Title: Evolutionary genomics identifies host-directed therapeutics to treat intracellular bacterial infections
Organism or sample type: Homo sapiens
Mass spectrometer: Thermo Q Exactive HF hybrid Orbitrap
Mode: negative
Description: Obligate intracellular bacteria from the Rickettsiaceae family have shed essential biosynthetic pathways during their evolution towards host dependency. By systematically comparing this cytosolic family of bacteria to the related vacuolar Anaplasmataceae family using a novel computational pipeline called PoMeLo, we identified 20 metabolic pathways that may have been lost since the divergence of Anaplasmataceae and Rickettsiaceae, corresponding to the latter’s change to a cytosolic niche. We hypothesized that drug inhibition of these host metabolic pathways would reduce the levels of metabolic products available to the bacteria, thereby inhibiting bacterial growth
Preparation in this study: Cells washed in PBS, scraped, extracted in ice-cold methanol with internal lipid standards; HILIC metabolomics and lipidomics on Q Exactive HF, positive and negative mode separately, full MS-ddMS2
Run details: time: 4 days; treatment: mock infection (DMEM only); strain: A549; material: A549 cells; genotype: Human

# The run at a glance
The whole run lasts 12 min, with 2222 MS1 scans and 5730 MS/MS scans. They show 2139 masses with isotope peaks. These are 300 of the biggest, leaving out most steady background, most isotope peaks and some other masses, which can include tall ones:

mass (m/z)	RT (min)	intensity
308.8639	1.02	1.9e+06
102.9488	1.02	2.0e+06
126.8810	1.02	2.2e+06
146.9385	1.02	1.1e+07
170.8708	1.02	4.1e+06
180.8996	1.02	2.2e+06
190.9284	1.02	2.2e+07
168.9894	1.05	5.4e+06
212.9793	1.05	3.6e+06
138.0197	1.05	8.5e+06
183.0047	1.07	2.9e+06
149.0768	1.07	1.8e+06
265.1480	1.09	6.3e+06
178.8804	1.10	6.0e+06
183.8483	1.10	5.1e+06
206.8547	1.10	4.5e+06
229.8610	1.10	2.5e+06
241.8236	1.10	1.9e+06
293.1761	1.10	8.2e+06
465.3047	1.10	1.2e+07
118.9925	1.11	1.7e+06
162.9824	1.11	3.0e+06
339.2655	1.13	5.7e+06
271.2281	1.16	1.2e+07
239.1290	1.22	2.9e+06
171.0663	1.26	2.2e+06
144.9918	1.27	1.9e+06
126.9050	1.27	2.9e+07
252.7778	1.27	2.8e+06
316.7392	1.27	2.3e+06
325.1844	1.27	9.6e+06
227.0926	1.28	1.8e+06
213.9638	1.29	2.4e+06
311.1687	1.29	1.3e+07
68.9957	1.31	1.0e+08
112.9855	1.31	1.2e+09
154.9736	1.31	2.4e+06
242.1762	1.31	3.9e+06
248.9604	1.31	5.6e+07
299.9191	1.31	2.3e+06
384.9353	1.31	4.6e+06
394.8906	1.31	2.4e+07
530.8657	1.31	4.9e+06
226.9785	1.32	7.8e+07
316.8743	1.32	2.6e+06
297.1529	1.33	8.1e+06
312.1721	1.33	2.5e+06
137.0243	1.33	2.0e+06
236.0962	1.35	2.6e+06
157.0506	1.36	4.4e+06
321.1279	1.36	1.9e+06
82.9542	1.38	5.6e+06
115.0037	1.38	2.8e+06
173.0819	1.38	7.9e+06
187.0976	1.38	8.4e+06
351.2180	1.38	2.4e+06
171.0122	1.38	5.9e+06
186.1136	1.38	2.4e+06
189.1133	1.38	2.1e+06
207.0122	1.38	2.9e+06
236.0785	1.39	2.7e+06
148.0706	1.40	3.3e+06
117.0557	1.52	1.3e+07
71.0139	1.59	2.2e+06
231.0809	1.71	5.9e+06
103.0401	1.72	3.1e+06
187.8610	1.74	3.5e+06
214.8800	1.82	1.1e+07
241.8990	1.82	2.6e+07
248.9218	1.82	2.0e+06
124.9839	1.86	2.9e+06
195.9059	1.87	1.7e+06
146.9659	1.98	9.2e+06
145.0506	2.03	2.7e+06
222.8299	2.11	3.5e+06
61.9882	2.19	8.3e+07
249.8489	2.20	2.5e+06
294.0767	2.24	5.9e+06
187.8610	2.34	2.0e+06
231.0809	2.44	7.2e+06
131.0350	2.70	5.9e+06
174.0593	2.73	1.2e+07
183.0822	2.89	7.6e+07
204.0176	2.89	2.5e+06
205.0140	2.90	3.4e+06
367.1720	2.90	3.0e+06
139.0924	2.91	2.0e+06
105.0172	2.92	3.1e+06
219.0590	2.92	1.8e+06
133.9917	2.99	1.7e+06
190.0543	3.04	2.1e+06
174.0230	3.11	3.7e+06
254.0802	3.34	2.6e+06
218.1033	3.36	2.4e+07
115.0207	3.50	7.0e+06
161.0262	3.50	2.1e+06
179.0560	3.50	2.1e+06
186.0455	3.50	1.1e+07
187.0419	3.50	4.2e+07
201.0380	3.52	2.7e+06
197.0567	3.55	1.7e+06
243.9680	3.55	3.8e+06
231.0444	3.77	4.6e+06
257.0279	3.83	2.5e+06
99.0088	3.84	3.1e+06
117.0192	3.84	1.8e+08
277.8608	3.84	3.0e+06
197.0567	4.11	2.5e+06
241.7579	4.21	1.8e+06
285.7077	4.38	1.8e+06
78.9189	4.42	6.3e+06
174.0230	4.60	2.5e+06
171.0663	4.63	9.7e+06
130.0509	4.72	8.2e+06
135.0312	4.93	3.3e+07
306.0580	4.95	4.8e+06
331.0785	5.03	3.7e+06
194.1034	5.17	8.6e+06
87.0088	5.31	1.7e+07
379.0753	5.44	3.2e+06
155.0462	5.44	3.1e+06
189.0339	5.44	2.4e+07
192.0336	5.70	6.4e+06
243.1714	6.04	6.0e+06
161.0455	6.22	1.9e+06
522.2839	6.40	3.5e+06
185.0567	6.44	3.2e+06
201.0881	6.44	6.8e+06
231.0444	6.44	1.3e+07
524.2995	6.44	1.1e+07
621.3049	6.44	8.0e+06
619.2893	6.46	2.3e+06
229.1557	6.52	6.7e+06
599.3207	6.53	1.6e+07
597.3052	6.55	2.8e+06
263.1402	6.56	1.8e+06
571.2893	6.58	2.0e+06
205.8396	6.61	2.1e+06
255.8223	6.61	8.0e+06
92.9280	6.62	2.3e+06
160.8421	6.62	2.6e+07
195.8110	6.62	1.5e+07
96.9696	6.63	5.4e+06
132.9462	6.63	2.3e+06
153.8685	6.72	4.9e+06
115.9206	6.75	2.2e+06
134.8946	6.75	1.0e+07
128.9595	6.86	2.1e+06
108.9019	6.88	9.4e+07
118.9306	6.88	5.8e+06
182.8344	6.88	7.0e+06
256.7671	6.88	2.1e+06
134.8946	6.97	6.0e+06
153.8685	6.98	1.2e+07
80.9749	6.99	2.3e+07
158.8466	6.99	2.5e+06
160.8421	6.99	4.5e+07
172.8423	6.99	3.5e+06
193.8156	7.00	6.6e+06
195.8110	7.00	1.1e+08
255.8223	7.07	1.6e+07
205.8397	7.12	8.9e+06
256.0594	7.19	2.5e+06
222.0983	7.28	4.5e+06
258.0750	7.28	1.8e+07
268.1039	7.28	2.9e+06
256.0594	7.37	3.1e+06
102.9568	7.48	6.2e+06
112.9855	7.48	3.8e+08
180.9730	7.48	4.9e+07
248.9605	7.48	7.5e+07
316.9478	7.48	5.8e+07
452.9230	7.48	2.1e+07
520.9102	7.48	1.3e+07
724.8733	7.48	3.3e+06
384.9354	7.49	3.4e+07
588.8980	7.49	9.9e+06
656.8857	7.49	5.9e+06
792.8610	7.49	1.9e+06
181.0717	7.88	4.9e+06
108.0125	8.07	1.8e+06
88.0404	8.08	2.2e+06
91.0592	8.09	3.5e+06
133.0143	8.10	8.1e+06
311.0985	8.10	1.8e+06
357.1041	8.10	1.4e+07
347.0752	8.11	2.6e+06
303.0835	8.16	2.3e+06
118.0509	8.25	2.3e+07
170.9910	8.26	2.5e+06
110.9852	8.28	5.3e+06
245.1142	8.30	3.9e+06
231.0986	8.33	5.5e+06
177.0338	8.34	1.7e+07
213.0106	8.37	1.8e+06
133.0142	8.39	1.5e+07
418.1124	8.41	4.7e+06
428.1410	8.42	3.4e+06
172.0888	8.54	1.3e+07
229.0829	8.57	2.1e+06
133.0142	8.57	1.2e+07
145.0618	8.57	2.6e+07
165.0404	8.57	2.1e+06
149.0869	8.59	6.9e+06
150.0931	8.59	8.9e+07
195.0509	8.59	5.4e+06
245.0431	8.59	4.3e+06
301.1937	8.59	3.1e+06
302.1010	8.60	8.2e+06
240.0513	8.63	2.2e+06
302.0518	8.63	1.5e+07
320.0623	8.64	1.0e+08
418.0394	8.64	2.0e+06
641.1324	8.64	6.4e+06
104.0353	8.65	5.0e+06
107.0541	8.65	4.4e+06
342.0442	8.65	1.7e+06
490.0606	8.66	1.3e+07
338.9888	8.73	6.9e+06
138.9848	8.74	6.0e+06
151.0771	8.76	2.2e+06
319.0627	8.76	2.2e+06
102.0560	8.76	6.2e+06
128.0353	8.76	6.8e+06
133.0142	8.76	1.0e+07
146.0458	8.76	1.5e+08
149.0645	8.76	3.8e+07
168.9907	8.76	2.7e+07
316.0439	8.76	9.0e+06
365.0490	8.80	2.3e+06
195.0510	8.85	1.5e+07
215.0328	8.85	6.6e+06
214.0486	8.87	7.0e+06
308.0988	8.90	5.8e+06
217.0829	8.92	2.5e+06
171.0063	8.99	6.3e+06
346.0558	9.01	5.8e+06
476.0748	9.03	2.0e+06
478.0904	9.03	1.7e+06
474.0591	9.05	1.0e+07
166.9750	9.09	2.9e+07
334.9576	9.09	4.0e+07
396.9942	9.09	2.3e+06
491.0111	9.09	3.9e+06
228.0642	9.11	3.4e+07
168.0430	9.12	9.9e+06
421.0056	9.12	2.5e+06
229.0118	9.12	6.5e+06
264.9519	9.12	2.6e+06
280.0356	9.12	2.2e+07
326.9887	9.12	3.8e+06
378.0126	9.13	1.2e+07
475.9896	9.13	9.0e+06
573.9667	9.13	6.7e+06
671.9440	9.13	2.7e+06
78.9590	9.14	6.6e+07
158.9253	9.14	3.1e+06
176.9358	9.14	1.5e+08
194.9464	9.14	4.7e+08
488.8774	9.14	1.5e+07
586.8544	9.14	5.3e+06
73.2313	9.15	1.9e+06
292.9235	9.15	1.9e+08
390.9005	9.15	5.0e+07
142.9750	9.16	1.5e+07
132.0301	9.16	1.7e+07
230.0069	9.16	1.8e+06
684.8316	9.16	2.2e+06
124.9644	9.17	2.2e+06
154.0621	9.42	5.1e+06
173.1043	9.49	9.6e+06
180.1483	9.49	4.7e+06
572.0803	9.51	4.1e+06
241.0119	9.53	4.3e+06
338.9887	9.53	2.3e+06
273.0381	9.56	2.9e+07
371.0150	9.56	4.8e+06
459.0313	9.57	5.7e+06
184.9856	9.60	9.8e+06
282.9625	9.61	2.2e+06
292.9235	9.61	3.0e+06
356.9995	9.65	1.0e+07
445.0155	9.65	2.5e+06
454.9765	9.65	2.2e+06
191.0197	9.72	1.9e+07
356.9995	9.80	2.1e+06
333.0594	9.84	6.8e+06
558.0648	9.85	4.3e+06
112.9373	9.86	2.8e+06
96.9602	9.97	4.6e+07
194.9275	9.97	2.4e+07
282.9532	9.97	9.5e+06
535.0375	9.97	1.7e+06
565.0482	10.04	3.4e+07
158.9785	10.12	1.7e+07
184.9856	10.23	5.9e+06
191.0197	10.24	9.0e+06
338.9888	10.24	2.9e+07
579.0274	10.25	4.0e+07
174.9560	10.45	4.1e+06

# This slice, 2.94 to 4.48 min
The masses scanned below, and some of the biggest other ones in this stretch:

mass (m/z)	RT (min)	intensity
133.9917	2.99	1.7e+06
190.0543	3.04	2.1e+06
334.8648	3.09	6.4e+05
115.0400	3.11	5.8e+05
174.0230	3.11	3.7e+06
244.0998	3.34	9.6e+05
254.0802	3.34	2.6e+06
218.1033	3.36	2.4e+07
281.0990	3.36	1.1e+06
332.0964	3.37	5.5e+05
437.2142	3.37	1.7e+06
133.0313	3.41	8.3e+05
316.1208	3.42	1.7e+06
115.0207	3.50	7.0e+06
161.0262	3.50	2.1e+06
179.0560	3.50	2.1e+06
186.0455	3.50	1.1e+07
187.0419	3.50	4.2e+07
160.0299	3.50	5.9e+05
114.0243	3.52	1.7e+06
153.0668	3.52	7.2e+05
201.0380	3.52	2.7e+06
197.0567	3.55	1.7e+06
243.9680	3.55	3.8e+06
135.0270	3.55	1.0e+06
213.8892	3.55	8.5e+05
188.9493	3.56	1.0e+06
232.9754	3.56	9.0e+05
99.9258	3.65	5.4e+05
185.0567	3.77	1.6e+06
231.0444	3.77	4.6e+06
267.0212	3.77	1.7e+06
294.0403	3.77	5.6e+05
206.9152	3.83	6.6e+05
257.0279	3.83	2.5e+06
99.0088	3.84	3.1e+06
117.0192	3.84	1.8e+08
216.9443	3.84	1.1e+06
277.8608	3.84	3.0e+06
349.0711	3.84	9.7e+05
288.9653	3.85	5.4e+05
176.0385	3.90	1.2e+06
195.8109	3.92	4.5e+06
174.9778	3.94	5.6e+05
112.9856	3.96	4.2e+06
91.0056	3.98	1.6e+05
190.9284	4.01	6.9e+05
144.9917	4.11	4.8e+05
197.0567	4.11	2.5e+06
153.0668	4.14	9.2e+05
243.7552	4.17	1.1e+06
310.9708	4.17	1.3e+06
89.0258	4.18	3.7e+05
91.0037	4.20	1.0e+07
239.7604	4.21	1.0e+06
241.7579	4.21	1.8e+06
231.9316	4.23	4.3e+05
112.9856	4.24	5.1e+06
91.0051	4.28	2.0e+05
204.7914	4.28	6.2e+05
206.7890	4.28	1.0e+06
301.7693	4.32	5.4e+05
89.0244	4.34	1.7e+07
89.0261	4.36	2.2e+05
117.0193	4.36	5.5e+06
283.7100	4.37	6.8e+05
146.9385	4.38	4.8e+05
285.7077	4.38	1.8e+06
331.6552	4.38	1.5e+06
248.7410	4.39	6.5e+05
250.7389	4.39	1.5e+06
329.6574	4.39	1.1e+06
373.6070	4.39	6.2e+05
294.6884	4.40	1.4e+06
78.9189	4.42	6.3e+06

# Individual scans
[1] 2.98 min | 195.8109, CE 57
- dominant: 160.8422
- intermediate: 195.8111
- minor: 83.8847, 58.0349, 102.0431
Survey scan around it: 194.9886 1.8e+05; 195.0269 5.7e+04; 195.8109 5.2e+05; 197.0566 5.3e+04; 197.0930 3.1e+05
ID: Reads as inorganic or metal-containing ion. (p = 0.65)

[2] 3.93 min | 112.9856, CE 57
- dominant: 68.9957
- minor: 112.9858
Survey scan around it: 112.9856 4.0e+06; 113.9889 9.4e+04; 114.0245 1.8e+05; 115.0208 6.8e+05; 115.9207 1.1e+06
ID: Tentative composition C2H2NaO4-. Another ion of the same compound would help confirm this. (p = 0.70).
Fragment ions: 68.9957 CH2NaO2- | 112.9858 precursor

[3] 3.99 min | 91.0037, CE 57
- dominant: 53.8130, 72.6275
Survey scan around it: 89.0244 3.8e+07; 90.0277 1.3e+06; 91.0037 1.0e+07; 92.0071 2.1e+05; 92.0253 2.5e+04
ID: Tentative composition C2H3O4-. A better scan would help confirm this. Much of the strong signal is not assigned to this ion.

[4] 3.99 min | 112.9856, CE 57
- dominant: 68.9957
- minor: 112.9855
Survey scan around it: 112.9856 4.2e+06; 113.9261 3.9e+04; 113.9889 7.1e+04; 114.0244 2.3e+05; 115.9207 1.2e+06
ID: Tentative composition C2H2NaO4-. Another ion of the same compound would help confirm this. (p = 0.77).
Fragment ions: 68.9957 CH2NaO2- | 112.9855 precursor

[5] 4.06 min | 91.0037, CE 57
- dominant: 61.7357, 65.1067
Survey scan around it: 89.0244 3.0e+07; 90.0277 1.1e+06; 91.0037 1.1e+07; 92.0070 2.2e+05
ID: Tentative composition C2H3O4-. A better scan would help confirm this. Much of the strong signal is not assigned to this ion.

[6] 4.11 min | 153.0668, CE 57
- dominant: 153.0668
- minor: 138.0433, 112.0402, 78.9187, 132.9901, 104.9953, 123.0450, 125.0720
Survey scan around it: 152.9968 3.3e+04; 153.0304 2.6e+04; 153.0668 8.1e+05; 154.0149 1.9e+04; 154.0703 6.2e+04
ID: The ion is C7H9N2O2-. May be an in-source fragment. (p = 0.99).
Fragment ions: 112.0402 C5H6NO2- | 125.0720 C6H9N2O- | 138.0433 C6H6N2O2-• | 153.0668 precursor

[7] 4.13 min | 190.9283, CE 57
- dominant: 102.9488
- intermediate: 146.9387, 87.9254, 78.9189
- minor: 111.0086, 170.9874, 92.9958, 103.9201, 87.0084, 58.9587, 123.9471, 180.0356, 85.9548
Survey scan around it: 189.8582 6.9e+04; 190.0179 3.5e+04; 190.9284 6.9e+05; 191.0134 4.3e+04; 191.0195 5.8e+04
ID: Reads as inorganic or metal-containing ion. (p = 0.80)

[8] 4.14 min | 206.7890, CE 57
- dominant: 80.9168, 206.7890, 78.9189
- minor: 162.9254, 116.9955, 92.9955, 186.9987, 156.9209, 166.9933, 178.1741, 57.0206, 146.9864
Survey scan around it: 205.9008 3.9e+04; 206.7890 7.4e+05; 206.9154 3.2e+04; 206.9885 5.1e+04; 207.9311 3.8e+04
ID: Reads as inorganic or metal-containing ion. (p = 0.80)

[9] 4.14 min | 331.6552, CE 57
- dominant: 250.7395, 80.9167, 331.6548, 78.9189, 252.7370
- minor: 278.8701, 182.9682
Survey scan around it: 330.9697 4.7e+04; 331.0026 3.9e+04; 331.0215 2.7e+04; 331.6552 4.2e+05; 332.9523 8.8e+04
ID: Reads as inorganic or metal-containing ion. (p = 0.80)

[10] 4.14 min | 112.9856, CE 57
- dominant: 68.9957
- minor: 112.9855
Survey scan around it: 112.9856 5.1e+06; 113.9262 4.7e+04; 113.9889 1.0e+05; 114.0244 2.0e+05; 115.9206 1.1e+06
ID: Tentative composition C2H2NaO4-. Another ion of the same compound would help confirm this. (p = 0.78).
Fragment ions: 68.9957 CH2NaO2- | 112.9855 precursor

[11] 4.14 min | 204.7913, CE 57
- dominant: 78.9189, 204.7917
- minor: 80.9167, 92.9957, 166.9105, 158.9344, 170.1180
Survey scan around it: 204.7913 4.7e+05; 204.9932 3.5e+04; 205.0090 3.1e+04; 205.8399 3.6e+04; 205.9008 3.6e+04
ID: Reads as inorganic or metal-containing ion. (p = 0.80)

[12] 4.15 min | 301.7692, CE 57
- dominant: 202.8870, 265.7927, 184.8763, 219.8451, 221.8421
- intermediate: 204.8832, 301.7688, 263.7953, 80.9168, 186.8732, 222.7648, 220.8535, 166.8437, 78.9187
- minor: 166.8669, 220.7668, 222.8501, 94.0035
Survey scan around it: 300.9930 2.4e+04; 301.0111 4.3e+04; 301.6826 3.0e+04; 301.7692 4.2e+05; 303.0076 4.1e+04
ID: Reads as inorganic or metal-containing ion. (p = 0.80)

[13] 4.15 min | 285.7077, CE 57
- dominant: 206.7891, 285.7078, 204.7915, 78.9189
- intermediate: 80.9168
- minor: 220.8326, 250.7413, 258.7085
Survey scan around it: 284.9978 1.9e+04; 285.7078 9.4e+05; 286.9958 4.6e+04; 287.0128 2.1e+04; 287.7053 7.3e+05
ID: Reads as inorganic or metal-containing ion. (p = 0.80)

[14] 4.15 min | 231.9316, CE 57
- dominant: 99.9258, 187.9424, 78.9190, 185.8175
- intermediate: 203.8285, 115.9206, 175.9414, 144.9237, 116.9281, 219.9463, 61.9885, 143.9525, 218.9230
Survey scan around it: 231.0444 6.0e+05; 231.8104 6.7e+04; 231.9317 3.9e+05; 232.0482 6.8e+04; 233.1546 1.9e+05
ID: Reads as inorganic or metal-containing ion. (p = 0.80)

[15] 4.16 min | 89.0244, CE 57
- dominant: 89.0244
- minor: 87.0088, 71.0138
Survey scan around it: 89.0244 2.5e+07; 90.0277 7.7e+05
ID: The ion is C3H5O3-. A better scan would help confirm this.

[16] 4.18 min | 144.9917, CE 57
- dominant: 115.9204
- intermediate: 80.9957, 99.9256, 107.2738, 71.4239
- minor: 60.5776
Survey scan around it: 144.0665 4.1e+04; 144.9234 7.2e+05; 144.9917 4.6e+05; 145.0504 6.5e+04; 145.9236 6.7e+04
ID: Tentative composition C3HF4O2-. A better scan would help confirm this. Much of the strong signal is not assigned to this ion. The spectrum may be mixed.

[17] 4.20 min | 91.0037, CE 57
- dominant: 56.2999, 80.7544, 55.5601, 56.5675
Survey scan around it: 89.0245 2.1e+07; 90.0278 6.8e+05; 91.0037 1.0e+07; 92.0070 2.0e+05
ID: Tentative composition C2H3O4-. A better scan would help confirm this. Much of the strong signal is not assigned to this ion.

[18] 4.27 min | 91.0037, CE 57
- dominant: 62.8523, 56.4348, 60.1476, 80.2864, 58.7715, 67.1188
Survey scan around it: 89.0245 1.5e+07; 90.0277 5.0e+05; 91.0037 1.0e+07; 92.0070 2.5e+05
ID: Tentative composition C2H3O4-. A better scan would help confirm this. Much of the strong signal is not assigned to this ion.

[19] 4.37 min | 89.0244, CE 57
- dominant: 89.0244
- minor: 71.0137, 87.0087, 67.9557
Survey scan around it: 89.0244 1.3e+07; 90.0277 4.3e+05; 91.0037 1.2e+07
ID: Likely formula C3H6O3 ([M-H]-, ion C3H5O3-).

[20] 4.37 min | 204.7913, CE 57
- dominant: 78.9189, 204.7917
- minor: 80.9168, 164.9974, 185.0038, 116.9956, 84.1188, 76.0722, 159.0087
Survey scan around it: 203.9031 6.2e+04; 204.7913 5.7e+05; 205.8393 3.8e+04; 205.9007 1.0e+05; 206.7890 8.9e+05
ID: Reads as inorganic or metal-containing ion. (p = 0.80)

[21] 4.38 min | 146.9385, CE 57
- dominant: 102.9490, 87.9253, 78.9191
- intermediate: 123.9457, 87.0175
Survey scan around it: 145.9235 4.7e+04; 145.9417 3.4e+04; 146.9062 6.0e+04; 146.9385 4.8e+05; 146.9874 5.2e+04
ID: Reads as inorganic or metal-containing ion. (p = 0.80)

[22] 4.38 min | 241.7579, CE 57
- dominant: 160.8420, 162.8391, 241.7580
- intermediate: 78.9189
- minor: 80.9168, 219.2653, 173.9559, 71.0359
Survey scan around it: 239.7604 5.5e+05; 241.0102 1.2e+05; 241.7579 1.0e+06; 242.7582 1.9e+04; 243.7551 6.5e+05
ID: Reads as inorganic or metal-containing ion. (p = 0.80)

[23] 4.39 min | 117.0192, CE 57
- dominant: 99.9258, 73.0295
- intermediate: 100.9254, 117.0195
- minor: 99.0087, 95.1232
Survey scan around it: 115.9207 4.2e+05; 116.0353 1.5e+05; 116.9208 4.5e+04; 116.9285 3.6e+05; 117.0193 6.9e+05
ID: [M-H]- of C4H6O4, probably Succinic acid, O=C(O)CCC(=O)O.

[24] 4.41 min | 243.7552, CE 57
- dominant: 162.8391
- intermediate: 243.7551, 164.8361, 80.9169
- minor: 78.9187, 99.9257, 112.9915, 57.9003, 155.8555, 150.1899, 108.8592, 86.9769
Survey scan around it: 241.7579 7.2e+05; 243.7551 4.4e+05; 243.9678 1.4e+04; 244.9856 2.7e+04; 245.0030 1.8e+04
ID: Reads as inorganic or metal-containing ion. (p = 0.80)

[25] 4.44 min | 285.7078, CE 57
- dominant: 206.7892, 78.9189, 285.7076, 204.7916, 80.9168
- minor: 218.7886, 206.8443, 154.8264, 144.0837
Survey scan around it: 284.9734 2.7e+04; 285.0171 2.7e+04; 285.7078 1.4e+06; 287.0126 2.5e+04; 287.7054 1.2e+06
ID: Reads as inorganic or metal-containing ion. (p = 0.80)

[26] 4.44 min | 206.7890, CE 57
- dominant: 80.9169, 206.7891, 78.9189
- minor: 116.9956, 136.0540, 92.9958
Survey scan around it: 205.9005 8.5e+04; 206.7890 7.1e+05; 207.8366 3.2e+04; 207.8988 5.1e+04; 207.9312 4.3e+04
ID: Reads as inorganic or metal-containing ion. (p = 0.80)

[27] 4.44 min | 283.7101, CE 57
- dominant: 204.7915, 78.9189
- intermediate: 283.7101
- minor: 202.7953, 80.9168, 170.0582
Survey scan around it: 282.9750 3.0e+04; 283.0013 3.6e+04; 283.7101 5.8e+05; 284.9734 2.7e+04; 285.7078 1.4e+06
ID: Reads as inorganic or metal-containing ion. (p = 0.80)

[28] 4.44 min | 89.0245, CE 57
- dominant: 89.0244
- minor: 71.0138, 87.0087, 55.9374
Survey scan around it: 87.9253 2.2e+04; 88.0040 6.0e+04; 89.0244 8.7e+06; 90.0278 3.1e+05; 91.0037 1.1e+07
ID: Tentative composition C3H5O3-.

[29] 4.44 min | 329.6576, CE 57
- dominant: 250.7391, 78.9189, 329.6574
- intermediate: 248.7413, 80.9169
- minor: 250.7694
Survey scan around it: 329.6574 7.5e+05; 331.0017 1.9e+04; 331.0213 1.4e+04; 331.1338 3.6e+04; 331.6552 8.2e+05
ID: Reads as inorganic or metal-containing ion. (p = 0.80)

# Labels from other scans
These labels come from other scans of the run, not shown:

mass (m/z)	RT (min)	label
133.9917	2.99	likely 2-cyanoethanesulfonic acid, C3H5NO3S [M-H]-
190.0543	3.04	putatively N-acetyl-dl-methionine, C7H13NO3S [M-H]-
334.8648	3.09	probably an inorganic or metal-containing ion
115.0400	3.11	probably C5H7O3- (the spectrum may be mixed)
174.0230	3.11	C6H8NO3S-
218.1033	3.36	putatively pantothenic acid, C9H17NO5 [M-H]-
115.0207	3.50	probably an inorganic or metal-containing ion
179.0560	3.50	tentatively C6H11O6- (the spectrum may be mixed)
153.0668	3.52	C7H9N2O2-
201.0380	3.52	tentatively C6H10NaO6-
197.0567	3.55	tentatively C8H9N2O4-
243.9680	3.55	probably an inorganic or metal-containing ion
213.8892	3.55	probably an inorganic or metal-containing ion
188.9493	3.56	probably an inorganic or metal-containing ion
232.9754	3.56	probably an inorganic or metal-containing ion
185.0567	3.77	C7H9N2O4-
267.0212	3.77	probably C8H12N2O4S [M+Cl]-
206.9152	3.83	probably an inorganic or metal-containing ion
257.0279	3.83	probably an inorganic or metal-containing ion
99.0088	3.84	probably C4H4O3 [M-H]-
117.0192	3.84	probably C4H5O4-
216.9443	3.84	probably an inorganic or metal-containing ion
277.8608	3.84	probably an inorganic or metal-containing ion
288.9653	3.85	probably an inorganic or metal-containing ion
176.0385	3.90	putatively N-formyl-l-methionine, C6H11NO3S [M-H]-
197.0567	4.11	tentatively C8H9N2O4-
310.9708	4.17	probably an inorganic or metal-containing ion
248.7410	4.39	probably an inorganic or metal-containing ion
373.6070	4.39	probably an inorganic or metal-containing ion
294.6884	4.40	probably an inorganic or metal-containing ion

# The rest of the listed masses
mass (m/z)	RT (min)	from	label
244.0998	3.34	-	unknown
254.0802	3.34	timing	probably [M+Cl]- of the molecule that gives 218.1033 (putatively pantothenic acid)
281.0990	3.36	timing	probably [M+NO3]- of the molecule that gives 218.1033 (putatively pantothenic acid)
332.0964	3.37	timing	probably [M+CF3COO]- of the molecule that gives 218.1033 (putatively pantothenic acid)
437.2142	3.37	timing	probably [2M-H]- of the molecule that gives 218.1033 (putatively pantothenic acid)
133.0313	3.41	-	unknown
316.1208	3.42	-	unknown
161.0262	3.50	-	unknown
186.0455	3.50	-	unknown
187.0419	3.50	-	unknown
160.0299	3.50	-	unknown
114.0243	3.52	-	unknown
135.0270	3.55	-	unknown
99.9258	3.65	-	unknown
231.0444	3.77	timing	probably [M-H]- of the molecule that gives 267.0212 (C8H12N2O4S)
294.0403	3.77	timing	probably [M+NO3]- of the molecule that gives 267.0212 (C8H12N2O4S)
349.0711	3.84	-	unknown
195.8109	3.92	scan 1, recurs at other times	probably an inorganic or metal-containing ion (perhaps background, or a peak's tail)
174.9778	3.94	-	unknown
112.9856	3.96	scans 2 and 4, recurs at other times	tentatively C2H2NaO4- (perhaps background, or a peak's tail)
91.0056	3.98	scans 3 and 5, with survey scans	probably an isotope peak of 89.0089, and not the ion that its scan alone suggests
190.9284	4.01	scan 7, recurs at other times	probably an inorganic or metal-containing ion (perhaps background, or a peak's tail)
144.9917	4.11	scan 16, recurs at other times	tentatively C3HF4O2- (the spectrum may be mixed) (perhaps background, or a peak's tail)
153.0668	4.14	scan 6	C7H9N2O2-
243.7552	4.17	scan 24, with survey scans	probably an isotope peak of 241.7579
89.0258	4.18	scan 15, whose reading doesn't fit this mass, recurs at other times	unknown (perhaps background, or a peak's tail)
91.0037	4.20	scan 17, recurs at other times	tentatively C2H3O4- (the spectrum may be mixed) (perhaps background, or a peak's tail)
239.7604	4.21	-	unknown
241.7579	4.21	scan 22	probably an inorganic or metal-containing ion
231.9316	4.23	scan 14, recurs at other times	probably an inorganic or metal-containing ion (perhaps background, or a peak's tail)
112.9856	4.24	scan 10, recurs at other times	tentatively C2H2NaO4- (perhaps background, or a peak's tail)
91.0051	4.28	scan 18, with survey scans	probably an isotope peak of 89.0097, and not the ion that its scan alone suggests
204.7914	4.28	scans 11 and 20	probably an inorganic or metal-containing ion
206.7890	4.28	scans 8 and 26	probably an inorganic or metal-containing ion
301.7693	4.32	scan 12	probably an inorganic or metal-containing ion
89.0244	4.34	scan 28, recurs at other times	tentatively C3H5O3- (perhaps background, or a peak's tail)
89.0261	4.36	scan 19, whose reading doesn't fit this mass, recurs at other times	unknown (perhaps background, or a peak's tail)
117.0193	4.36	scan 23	likely Succinic acid, C4H6O4 [M-H]-
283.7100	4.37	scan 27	probably an inorganic or metal-containing ion
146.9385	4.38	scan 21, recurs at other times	probably an inorganic or metal-containing ion (perhaps background, or a peak's tail)
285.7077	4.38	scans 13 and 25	probably an inorganic or metal-containing ion
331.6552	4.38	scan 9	probably an inorganic or metal-containing ion
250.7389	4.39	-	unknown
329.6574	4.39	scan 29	probably an inorganic or metal-containing ion
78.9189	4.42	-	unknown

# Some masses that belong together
- At 3.36 min, 5 masses probably come from one molecule, putatively pantothenic acid (C9H17NO5): 218.1033 [M-H]-, 254.0802 [M+Cl]-, 281.0990 [M+NO3]-, 332.0964 [M+CF3COO]- and 437.2142 [2M-H]-.
- At 3.77 min, 3 masses probably come from one molecule, C8H12N2O4S: 267.0212 [M+Cl]-, 231.0444 [M-H]- and 294.0403 [M+NO3]-.